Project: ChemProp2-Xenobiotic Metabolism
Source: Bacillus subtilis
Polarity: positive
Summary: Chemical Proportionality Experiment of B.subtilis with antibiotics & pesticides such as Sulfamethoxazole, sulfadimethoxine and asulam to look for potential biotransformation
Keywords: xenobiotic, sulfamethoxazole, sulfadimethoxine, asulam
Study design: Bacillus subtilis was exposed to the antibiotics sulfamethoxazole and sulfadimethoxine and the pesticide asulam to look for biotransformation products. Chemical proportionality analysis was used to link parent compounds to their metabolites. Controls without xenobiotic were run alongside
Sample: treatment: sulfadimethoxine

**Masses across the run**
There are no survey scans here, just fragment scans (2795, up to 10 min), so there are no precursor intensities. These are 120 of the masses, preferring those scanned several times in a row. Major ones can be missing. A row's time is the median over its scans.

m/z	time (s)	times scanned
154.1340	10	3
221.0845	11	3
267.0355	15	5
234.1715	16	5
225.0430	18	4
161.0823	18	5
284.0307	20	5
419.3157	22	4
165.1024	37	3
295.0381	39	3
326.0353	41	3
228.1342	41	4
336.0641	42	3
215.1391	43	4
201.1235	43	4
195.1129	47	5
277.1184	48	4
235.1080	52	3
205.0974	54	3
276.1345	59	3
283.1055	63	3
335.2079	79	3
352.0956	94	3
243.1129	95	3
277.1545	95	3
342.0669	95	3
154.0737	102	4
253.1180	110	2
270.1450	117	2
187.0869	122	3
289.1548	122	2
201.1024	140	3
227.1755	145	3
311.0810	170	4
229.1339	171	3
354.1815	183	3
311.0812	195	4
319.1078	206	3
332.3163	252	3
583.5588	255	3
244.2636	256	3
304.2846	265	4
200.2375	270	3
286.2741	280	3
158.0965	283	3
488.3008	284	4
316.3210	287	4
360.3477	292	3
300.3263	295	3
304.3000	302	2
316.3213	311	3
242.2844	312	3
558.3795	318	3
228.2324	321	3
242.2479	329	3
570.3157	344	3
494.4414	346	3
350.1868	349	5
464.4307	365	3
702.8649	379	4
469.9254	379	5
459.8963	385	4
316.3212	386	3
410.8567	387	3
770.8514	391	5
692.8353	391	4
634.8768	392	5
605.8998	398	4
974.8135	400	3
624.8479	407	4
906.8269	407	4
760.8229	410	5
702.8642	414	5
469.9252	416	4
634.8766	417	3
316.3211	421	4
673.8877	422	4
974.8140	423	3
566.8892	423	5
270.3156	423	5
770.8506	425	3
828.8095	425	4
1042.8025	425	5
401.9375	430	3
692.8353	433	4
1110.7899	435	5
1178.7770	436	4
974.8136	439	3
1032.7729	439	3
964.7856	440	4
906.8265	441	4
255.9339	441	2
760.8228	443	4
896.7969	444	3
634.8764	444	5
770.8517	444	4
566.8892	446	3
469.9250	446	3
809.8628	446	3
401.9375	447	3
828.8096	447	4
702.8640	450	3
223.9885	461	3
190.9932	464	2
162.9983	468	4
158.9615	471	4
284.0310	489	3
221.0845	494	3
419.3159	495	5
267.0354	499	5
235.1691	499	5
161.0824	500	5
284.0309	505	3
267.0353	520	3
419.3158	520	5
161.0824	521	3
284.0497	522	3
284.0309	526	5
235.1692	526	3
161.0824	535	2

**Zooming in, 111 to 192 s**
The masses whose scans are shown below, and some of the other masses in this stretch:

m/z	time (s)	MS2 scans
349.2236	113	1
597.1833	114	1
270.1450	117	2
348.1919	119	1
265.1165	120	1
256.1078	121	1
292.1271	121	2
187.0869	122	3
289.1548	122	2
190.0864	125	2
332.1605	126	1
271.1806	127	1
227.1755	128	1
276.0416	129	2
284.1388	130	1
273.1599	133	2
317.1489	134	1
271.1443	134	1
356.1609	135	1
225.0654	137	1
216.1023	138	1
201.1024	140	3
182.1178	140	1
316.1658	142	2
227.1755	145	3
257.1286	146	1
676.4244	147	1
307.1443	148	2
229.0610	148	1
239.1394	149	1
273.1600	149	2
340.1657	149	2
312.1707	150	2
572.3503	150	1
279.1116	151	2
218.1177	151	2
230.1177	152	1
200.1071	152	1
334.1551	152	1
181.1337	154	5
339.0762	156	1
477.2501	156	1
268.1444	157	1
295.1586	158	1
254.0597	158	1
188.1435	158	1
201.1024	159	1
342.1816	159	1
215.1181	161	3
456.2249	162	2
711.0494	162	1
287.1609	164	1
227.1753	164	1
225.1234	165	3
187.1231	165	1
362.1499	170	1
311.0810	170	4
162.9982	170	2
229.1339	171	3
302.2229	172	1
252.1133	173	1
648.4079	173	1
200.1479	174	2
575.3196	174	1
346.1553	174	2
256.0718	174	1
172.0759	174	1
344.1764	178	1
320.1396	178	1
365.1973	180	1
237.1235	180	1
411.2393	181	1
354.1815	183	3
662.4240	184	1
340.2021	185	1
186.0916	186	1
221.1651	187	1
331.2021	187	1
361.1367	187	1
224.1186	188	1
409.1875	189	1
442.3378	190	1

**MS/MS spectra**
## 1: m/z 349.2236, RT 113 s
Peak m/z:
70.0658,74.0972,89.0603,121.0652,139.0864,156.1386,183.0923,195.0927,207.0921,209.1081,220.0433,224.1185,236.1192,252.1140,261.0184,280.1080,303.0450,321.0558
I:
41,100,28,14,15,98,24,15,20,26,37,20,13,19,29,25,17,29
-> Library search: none. No formula scored well. Small ions: 156.1386 C9H18NO+, 139.0864 C7H11N2O+, 121.0652 C8H9O+, 89.0603 C4H9O2+.

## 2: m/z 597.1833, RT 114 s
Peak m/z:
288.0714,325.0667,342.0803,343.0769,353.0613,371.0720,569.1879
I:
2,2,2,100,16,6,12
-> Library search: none. Candidate ion formulas, none certain: C28H29N4O11+ 0.12. Precursor loses CO to 569.1879.

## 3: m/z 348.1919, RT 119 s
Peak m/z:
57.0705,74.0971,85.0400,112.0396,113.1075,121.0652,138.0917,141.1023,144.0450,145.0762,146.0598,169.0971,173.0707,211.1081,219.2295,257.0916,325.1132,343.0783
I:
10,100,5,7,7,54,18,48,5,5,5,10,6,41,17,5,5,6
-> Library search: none. No formula scored well. Small ions: 169.0971 C8H13N2O2+, 145.0762 C9H9N2+, 141.1023 C7H13N2O+, 138.0917 C8H12NO+, 121.0652 C8H9O+, 113.1075 C6H13N2+, 112.0396 C5H6NO2+, 85.0400 C3H5N2O+.

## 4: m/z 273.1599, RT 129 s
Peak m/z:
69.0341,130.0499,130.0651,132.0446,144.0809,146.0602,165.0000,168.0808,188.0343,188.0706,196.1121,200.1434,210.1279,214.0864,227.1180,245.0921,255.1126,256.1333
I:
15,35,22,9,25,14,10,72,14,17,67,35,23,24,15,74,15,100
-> Likely formula C16H20N2O2 ([M+H]+, ion C16H21N2O2+). Estimated probability 0.87.
Assigned peaks: m/z 69.0341 C4H5O+; m/z 130.0651 C9H8N+; m/z 132.0446 C8H6NO+; m/z 144.0809 C10H10N+; m/z 146.0602 C9H8NO+; m/z 168.0808 C12H10N+; m/z 188.0706 C11H10NO2+; m/z 196.1121 C14H14N+; m/z 200.1434 C14H18N+; m/z 210.1279 C15H16N+; m/z 214.0864 C13H12NO2+; m/z 227.1180 C14H15N2O+; m/z 256.1333 C16H18NO2+

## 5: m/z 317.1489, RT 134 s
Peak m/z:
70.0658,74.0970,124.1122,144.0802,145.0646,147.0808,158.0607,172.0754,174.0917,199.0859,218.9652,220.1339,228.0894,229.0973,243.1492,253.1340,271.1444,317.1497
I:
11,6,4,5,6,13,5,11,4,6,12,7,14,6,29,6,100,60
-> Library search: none. Candidate ion formulas, none certain: C17H21N2O4+ 0.49. Precursor loses CH2O2 to 271.1444, C2H2O3 to 243.1492. Small ions: 145.0646 C10H9O+, 74.0970 C4H12N+.

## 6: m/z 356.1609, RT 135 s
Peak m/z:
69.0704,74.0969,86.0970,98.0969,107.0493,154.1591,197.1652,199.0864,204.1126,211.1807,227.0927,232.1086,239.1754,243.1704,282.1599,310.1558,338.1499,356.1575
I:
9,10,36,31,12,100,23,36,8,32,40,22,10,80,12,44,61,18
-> The ion is C19H22N3O4+. A better scan would help confirm this.

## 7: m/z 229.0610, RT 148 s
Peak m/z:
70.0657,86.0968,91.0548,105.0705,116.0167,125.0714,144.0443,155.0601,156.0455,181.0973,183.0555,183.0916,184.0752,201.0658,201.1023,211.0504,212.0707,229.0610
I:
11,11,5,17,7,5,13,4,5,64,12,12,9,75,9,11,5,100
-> Likely formula C12H8N2O3 ([M+H]+, ion C12H9N2O3+).

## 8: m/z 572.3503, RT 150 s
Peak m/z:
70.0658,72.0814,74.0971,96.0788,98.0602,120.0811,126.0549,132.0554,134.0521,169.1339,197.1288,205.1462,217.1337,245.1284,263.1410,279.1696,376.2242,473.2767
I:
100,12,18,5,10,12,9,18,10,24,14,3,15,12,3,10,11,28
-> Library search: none. No formula scored well. Small ions: 169.1339 C9H17N2O+, 132.0554 C7H6N3+, 126.0549 C6H8NO2+, 120.0811 C8H10N+, 98.0602 C5H8NO+.

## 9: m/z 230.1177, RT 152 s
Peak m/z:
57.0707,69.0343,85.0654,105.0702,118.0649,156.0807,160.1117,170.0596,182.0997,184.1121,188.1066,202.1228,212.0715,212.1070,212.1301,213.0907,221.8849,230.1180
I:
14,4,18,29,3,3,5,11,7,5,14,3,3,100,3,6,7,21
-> Likely formula C14H15NO2 ([M+H]+, ion C14H16NO2+). Estimated probability 0.86.
Assigned peaks: m/z 57.0707 C4H9+; m/z 85.0654 C5H9O+; m/z 105.0702 C8H9+; m/z 160.1117 C11H14N+; m/z 170.0596 C11H8NO+; m/z 184.1121 C13H14N+; m/z 188.1066 C12H14NO+; m/z 212.1070 C14H14NO+; m/z 213.0907 C14H13O2+; m/z 230.1180 C14H16NO2+ (precursor)
Possible structures for C14H15NO2 [M+H]+ (probability): 1-(1H-indol-3-yl)-4-methylpentane-1,2-dione, CC(C)CC(=O)C(=O)c1c[nH]c2ccccc12, p=0.06; C#Cc1ccccc1NC(=O)CCCC(C)=O (in silico), p=0.04; not listed, p=0.90

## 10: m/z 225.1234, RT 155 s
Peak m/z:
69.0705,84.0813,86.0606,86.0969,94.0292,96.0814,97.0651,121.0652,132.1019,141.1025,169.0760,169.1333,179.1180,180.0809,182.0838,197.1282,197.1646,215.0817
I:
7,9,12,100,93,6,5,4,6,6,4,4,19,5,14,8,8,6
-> Likely formula C11H16N2O3 ([M+H]+, ion C11H17N2O3+). Estimated probability 0.85. Likely class: Carboxylic acids and derivatives.
Assigned peaks: m/z 69.0705 C5H9+; m/z 84.0813 C5H10N+; m/z 86.0606 C4H8NO+; m/z 86.0969 C5H12N+; m/z 94.0292 C5H4NO+; m/z 96.0814 C6H10N+; m/z 97.0651 C6H9O+; m/z 132.1019 C6H14NO2+; m/z 141.1025 C7H13N2O+; m/z 179.1180 C10H15N2O+; m/z 197.1282 C10H17N2O2+
Possible structures for C11H16N2O3 [M+H]+ (probability): 3-methyl-2-(1H-pyrrole-2-carbonylamino)pentanoic acid, CCC(C)C(NC(=O)c1ccc[nH]1)C(=O)O, p=0.18; not listed, p=0.82

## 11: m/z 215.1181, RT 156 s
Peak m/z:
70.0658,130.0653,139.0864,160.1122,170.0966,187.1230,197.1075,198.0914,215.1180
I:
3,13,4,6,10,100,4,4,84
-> The ion is C13H15N2O+. Estimated probability 0.99.
Assigned peaks: m/z 130.0653 C9H8N+; m/z 160.1122 C11H14N+; m/z 170.0966 C12H12N+; m/z 187.1230 C12H15N2+; m/z 197.1075 C13H13N2+; m/z 215.1180 C13H15N2O+ (precursor)

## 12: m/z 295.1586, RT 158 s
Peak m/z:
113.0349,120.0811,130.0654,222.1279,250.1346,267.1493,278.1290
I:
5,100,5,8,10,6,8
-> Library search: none. Candidate ion formulas, none certain: C14H23N4OS+ 0.44. Small ions: 120.0811 C8H10N+.

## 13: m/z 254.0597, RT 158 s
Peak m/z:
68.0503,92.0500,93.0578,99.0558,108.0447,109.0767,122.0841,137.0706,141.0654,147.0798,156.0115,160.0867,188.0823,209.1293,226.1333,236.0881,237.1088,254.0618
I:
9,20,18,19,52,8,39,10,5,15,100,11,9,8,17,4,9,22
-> Likely formula C10H11N3O3S ([M+H]+, ion C10H12N3O3S+). Estimated probability 0.96. Likely class: Benzene and substituted derivatives.
Assigned peaks: m/z 68.0503 C4H6N+; m/z 92.0500 C6H6N+; m/z 93.0578 C6H7N+•; m/z 99.0558 C4H7N2O+; m/z 108.0447 C6H6NO+; m/z 109.0767 C6H9N2+; m/z 122.0841 C7H10N2+•; m/z 137.0706 C7H9N2O+; m/z 141.0654 C6H9N2O2+; m/z 147.0798 C8H9N3+•; m/z 156.0115 C6H6NO2S+; m/z 160.0867 C9H10N3+; m/z 188.0823 C10H10N3O+; m/z 254.0618 C10H12N3O3S+ (precursor)

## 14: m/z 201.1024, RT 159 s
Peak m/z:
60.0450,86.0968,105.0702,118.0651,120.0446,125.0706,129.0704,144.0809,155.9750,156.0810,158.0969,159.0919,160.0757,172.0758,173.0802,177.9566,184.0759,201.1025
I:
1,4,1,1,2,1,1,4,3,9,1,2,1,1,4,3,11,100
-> Level 4: C12H13N2O+.
Assigned peaks: m/z 60.0450 C2H6NO+; m/z 105.0702 C8H9+; m/z 118.0651 C8H8N+; m/z 120.0446 C7H6NO+; m/z 125.0706 C6H9N2O+; m/z 129.0704 C10H9+; m/z 144.0809 C10H10N+; m/z 156.0810 C11H10N+; m/z 158.0969 C11H12N+; m/z 159.0919 C10H11N2+; m/z 160.0757 C10H10NO+; m/z 172.0758 C11H10NO+; m/z 184.0759 C12H10NO+; m/z 201.1025 C12H13N2O+ (precursor)

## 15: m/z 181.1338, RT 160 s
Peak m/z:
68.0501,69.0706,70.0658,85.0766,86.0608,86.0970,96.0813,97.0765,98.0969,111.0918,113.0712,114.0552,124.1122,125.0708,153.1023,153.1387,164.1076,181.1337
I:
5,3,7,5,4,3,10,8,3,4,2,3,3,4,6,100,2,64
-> The ion is C10H17N2O+. Estimated probability 1.00. Likely class: Carboxylic acids and derivatives.
Assigned peaks: m/z 68.0501 C4H6N+; m/z 70.0658 C4H8N+; m/z 85.0766 C4H9N2+; m/z 86.0608 C4H8NO+; m/z 96.0813 C6H10N+; m/z 97.0765 C5H9N2+; m/z 111.0918 C6H11N2+; m/z 153.1023 C8H13N2O+; m/z 153.1387 C9H17N2+; m/z 181.1337 C10H17N2O+ (precursor)

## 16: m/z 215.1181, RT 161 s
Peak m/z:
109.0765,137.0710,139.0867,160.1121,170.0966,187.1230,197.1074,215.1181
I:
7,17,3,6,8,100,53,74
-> The ion is C13H15N2O+. Estimated probability 0.99.
Assigned peaks: m/z 109.0765 C6H9N2+; m/z 137.0710 C7H9N2O+; m/z 160.1121 C11H14N+; m/z 170.0966 C12H12N+; m/z 187.1230 C12H15N2+; m/z 197.1074 C13H13N2+; m/z 215.1181 C13H15N2O+ (precursor)

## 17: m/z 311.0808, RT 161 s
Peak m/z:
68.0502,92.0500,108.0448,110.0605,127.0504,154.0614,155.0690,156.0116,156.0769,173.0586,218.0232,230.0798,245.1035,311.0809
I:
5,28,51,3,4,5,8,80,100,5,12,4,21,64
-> C12H14N4O4S, seen as [M+H]+. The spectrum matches Sulfadimethoxine, COc1cc(NS(=O)(=O)c2ccc(N)cc2)nc(OC)n1 (MSI level 2). Ambiguous: Sulfadoxine (COc1ncnc(NS(=O)(=O)c2ccc(N)cc2)c1OC) fits too. Belongs to Benzenoids > Benzene and substituted derivatives.
Assigned peaks: m/z 68.0502 C4H6N+; m/z 92.0500 C6H6N+; m/z 108.0448 C6H6NO+; m/z 110.0605 C6H8NO+; m/z 127.0504 C5H7N2O2+; m/z 154.0614 C6H8N3O2+; m/z 156.0116 C6H6NO2S+; m/z 156.0769 C6H10N3O2+; m/z 218.0232 C6H8N3O4S+; m/z 245.1035 C12H13N4O2+; m/z 311.0809 C12H15N4O4S+ (precursor)

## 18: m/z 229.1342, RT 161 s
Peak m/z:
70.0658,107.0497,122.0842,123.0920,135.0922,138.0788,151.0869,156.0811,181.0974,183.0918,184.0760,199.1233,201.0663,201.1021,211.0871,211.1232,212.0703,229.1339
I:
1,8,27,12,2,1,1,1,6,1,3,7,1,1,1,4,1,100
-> The ion is C14H17N2O+. Estimated probability 0.99.
Assigned peaks: m/z 70.0658 C4H8N+; m/z 107.0497 C7H7O+; m/z 122.0842 C7H10N2+•; m/z 123.0920 C7H11N2+; m/z 135.0922 C8H11N2+; m/z 156.0811 C11H10N+; m/z 184.0760 C12H10NO+; m/z 199.1233 C13H15N2+; m/z 211.1232 C14H15N2+; m/z 229.1339 C14H17N2O+ (precursor)

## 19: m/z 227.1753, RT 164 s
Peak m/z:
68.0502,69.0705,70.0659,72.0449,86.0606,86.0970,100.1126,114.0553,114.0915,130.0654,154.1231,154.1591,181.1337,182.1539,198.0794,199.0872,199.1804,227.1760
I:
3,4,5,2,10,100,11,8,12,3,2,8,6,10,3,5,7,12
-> The ion is C12H23N2O2+. Estimated probability 1.00. Likely class: Carboxylic acids and derivatives.
Assigned peaks: m/z 69.0705 C5H9+; m/z 70.0659 C4H8N+; m/z 86.0606 C4H8NO+; m/z 86.0970 C5H12N+; m/z 100.1126 C6H14N+; m/z 114.0553 C5H8NO2+; m/z 114.0915 C6H12NO+; m/z 154.1591 C10H20N+; m/z 181.1337 C10H17N2O+; m/z 182.1539 C11H20NO+; m/z 199.1804 C11H23N2O+; m/z 227.1760 C12H23N2O2+ (precursor)

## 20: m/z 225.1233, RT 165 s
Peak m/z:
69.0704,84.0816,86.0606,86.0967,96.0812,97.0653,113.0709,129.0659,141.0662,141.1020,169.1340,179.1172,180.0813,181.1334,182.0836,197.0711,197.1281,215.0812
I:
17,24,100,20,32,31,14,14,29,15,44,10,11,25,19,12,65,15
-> The ion is C11H17N2O3+. Estimated probability 1.00.
Assigned peaks: m/z 69.0704 C5H9+; m/z 84.0816 C5H10N+; m/z 86.0606 C4H8NO+; m/z 86.0967 C5H12N+; m/z 96.0812 C6H10N+; m/z 97.0653 C6H9O+; m/z 113.0709 C5H9N2O+; m/z 129.0659 C5H9N2O2+; m/z 141.0662 C6H9N2O2+; m/z 141.1020 C7H13N2O+; m/z 169.1340 C9H17N2O+; m/z 181.1334 C10H17N2O+; m/z 197.1281 C10H17N2O2+

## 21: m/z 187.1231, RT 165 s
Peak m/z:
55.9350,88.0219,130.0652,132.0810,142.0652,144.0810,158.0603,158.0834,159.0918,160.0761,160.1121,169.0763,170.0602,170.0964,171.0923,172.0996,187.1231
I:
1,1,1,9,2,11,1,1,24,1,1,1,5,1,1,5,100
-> The ion is C12H15N2+. Estimated probability 0.99.
Assigned peaks: m/z 130.0652 C9H8N+; m/z 132.0810 C9H10N+; m/z 142.0652 C10H8N+; m/z 144.0810 C10H10N+; m/z 159.0918 C10H11N2+; m/z 160.1121 C11H14N+; m/z 170.0964 C12H12N+; m/z 171.0923 C11H11N2+; m/z 172.0996 C11H12N2+•; m/z 187.1231 C12H15N2+ (precursor)

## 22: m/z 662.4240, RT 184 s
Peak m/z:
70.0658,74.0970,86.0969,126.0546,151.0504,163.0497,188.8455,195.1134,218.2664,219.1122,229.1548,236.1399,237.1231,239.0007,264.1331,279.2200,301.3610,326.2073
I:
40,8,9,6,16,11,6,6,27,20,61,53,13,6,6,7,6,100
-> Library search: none. No formula scored well. Small ions: 86.0969 C5H12N+, 74.0970 C4H12N+.

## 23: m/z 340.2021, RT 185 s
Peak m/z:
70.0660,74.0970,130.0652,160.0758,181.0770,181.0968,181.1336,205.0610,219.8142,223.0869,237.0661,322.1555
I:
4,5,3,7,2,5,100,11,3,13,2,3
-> Tentative composition C20H26N3O2+. Estimated probability 0.58.
Assigned peaks: m/z 70.0660 C4H8N+; m/z 74.0970 C4H12N+; m/z 160.0758 C10H10NO+; m/z 181.0968 C9H13N2O2+; m/z 181.1336 C10H17N2O+; m/z 223.0869 C14H11N2O+

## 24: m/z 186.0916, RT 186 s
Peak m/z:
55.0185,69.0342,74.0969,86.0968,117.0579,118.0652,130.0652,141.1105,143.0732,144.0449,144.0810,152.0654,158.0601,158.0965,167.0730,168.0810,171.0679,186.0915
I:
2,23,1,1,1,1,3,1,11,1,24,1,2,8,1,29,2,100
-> Likely formula C12H11NO ([M+H]+, ion C12H12NO+). Estimated probability 0.86.
Assigned peaks: m/z 55.0185 C3H3O+; m/z 69.0342 C4H5O+; m/z 130.0652 C9H8N+; m/z 143.0732 C10H9N+•; m/z 144.0810 C10H10N+; m/z 158.0601 C10H8NO+; m/z 158.0965 C11H12N+; m/z 168.0810 C12H10N+; m/z 186.0915 C12H12NO+ (precursor)
Possible structures for C12H11NO [M+H]+ (probability): N-(2-ethynylphenyl)but-2-enamide, C#Cc1ccccc1NC(=O)C=CC, p=0.05; 1-(1H-indol-3-yl)but-2-en-1-one, CC=CC(=O)c1c[nH]c2ccccc12, p=0.05; not listed, p=0.90

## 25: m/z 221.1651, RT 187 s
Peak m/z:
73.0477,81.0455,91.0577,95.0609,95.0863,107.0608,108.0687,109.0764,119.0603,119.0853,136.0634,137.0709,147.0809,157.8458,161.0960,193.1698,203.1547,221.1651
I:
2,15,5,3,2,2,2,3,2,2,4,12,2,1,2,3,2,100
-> Likely formula C13H20N2O ([M+H]+, ion C13H21N2O+). Estimated probability 0.81.
Assigned peaks: m/z 81.0455 C4H5N2+; m/z 95.0609 C5H7N2+; m/z 95.0863 C7H11+; m/z 107.0608 C6H7N2+; m/z 108.0687 C6H8N2+•; m/z 109.0764 C6H9N2+; m/z 119.0603 C7H7N2+; m/z 119.0853 C9H11+; m/z 136.0634 C7H8N2O+•; m/z 137.0709 C7H9N2O+; m/z 147.0809 C10H11O+; m/z 161.0960 C11H13O+; m/z 193.1698 C12H21N2+; m/z 203.1547 C13H19N2+; m/z 221.1651 C13H21N2O+ (precursor)
Possible structures for C13H20N2O [M+H]+ (probability): 1-pyridazin-4-ylnonan-1-one, CCCCCCCCC(=O)c1ccnnc1, p=0.10; not listed, p=0.90

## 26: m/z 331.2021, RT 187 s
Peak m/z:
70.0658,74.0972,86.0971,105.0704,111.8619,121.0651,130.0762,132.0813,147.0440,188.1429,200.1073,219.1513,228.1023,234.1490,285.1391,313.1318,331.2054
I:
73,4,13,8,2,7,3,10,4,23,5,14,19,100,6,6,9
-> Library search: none. No formula scored well. Small ions: 132.0813 C9H10N+, 121.0651 C8H9O+, 105.0704 C8H9+.

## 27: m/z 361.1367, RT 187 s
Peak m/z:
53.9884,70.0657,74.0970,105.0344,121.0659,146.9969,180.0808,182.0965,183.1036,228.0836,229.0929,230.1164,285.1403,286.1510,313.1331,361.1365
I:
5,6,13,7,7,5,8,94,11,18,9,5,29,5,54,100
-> Tentative composition C22H21N2OS+. Estimated probability 0.83.
Assigned peaks: m/z 70.0657 C4H8N+; m/z 74.0970 C4H12N+; m/z 105.0344 C7H5O+; m/z 121.0659 C8H9O+; m/z 180.0808 C13H10N+; m/z 182.0965 C13H12N+; m/z 229.0929 C14H15NS+•; m/z 313.1331 C21H17N2O+; m/z 361.1365 C22H21N2OS+ (precursor)

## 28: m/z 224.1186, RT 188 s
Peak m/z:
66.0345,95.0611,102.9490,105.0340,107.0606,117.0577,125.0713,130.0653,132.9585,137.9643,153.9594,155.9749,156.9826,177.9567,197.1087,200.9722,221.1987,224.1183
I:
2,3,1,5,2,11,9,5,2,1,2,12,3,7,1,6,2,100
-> The ion is C14H14N3+.

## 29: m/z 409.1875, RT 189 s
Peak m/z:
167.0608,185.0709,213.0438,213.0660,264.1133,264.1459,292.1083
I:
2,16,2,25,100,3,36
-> Likely formula C22H24N4O4 ([M+H]+, ion C22H25N4O4+). Estimated probability 0.99. Likely class: Carboxylic acids and derivatives.
Assigned peaks: m/z 185.0709 C11H9N2O+; m/z 213.0660 C12H9N2O2+; m/z 264.1133 C16H14N3O+; m/z 292.1083 C17H14N3O2+

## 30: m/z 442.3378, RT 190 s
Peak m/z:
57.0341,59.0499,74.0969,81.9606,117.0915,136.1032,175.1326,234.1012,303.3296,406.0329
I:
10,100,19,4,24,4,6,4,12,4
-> Tentatively PPG (7), CC(O)COC(C)COC(C)COC(C)COC(C)COC(C)COC(C)CO (C21H44O8, [M+NH4]+). Estimated probability 0.59. Likely class: Organooxygen compounds.
Assigned peaks: m/z 57.0341 C3H5O+; m/z 59.0499 C3H7O+; m/z 117.0915 C6H13O2+; m/z 175.1326 C9H19O3+
Possible structures for C21H44O8 [M+NH4]+ (probability): PPG (7), CC(O)COC(C)COC(C)COC(C)COC(C)COC(C)COC(C)CO, p=0.59; CC(O)COCC(C)OCC(C)OCC(C)OCC(C)OCC(C)OCC(C)O, p=0.07; not listed, p=0.34

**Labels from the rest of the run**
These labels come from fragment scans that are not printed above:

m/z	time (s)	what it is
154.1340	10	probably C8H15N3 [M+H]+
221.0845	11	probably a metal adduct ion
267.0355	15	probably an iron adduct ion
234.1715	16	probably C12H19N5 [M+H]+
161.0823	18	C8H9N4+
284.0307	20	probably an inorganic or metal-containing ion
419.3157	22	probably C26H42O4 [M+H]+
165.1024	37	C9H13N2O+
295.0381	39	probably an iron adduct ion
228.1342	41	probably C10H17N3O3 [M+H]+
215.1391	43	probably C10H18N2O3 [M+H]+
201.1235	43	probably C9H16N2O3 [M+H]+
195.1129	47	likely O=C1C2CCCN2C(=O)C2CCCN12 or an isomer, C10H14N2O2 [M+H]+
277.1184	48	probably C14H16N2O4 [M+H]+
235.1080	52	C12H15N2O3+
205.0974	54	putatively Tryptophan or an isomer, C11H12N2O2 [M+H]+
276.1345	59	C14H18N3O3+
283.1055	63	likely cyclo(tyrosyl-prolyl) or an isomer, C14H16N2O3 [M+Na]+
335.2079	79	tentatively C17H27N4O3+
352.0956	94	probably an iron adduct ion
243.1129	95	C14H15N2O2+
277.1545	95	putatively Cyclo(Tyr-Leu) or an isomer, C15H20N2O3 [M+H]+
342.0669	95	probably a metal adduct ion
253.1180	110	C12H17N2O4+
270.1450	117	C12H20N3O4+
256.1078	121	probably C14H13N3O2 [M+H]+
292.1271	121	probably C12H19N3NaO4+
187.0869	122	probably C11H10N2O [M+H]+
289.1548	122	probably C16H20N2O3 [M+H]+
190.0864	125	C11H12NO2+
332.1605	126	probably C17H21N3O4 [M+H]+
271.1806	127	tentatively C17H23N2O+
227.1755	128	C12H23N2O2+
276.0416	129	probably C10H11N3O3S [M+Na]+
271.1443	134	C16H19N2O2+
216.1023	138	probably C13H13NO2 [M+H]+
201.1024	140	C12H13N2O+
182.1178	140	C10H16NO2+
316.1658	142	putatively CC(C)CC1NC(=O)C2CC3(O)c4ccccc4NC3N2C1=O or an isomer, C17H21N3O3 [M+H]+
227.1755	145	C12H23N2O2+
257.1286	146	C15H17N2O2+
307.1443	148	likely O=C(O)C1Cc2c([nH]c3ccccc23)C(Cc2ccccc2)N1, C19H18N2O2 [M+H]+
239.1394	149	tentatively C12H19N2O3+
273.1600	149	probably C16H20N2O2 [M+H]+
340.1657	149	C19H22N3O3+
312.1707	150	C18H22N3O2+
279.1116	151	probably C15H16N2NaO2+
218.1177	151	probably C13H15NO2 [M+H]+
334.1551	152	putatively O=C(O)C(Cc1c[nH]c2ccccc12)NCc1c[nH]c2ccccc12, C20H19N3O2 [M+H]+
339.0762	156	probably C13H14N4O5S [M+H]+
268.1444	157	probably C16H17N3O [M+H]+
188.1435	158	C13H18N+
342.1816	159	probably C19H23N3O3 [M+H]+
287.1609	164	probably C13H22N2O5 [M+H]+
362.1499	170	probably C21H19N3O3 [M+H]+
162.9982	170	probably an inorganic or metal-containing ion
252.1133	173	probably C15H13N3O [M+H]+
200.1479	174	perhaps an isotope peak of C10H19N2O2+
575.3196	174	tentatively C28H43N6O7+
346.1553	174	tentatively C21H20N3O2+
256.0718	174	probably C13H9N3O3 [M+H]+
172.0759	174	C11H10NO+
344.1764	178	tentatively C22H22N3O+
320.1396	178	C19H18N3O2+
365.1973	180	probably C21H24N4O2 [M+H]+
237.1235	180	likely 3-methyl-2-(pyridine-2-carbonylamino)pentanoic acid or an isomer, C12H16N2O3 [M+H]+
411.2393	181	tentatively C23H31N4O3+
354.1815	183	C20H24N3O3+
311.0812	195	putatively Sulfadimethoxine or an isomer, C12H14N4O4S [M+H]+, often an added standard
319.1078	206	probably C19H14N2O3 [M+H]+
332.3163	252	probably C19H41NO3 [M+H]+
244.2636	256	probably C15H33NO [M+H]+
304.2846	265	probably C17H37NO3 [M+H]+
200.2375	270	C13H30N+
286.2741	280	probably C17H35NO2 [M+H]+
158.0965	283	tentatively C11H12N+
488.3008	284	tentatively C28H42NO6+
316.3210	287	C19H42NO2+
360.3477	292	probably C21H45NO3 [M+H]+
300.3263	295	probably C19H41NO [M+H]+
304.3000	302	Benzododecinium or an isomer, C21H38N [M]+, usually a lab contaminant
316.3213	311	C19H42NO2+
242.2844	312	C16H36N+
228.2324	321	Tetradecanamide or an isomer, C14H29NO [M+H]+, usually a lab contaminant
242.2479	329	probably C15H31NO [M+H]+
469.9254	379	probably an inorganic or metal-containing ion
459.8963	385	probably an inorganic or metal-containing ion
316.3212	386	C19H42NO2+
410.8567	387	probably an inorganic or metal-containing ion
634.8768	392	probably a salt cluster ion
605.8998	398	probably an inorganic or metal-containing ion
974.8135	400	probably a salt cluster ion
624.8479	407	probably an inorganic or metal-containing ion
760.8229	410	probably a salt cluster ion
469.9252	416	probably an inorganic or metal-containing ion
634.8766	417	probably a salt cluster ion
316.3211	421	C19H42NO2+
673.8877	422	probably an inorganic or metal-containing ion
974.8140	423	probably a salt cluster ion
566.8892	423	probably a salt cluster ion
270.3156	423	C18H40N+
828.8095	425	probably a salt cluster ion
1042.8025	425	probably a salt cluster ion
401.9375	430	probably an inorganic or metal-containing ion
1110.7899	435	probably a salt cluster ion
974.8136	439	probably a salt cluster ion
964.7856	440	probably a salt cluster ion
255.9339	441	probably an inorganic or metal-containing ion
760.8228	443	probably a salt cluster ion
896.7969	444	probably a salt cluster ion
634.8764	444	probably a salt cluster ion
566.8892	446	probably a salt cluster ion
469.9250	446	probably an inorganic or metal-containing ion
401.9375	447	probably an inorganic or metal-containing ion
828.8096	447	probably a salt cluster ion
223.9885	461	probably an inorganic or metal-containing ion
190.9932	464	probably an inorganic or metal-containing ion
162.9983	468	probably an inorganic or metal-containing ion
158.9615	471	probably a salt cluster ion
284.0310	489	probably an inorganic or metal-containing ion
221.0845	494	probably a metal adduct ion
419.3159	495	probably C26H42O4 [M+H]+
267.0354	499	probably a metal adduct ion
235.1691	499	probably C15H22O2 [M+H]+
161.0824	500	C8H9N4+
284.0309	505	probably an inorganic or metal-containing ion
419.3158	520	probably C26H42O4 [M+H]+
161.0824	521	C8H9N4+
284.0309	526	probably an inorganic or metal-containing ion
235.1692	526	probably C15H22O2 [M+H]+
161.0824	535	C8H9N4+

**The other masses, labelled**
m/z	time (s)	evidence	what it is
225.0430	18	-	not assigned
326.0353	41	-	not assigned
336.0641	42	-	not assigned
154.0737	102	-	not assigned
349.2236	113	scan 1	not assigned
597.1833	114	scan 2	not assigned
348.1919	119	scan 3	not assigned
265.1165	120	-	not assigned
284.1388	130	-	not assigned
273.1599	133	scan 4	probably C16H20N2O2 [M+H]+
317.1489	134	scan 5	not assigned
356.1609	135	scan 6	probably C19H22N3O4+
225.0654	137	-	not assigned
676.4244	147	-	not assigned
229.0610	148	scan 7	probably C12H8N2O3 [M+H]+
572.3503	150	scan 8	not assigned
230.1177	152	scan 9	probably C14H15NO2 [M+H]+
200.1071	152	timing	probably [M+H-H2O]+ of the molecule that gives 218.1177 (C13H15NO2)
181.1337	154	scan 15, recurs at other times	C10H17N2O+ (perhaps background, or a peak's tail)
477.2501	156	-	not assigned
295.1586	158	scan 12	not assigned
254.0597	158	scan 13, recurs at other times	probably C10H11N3O3S [M+H]+ (perhaps background, or a peak's tail)
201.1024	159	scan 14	C12H13N2O+
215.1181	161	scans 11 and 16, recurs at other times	C13H15N2O+ (perhaps background, or a peak's tail)
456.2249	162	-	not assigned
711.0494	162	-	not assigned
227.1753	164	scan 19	C12H23N2O2+
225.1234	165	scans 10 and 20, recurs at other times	probably C11H16N2O3 [M+H]+ (perhaps background, or a peak's tail)
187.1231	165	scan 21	C12H15N2+
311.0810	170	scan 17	putatively Sulfadimethoxine or an isomer, C12H14N4O4S [M+H]+, often an added standard
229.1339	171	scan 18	C14H17N2O+
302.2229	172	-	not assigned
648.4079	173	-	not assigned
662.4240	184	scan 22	not assigned
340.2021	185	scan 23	tentatively C20H26N3O2+
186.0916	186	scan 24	probably C12H11NO [M+H]+
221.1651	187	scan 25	probably C13H20N2O [M+H]+
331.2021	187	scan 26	not assigned
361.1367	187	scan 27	tentatively C22H21N2OS+
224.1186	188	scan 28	probably C14H14N3+
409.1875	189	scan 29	probably C22H24N4O4 [M+H]+
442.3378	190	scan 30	tentatively PPG (7), C21H44O8 [M+NH4]+, usually a lab contaminant
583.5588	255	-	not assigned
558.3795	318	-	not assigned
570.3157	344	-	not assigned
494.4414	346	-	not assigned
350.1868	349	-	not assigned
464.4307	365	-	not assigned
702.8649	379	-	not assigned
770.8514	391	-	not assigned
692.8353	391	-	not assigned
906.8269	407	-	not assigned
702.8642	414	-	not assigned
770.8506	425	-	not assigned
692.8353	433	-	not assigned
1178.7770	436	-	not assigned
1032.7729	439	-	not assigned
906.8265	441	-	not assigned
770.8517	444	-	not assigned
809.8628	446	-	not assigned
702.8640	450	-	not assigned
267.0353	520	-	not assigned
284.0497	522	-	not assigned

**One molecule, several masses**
- At 151 s, 2 masses probably come from one molecule, C13H15NO2: 218.1177 [M+H]+ and 200.1071 [M+H-H2O]+.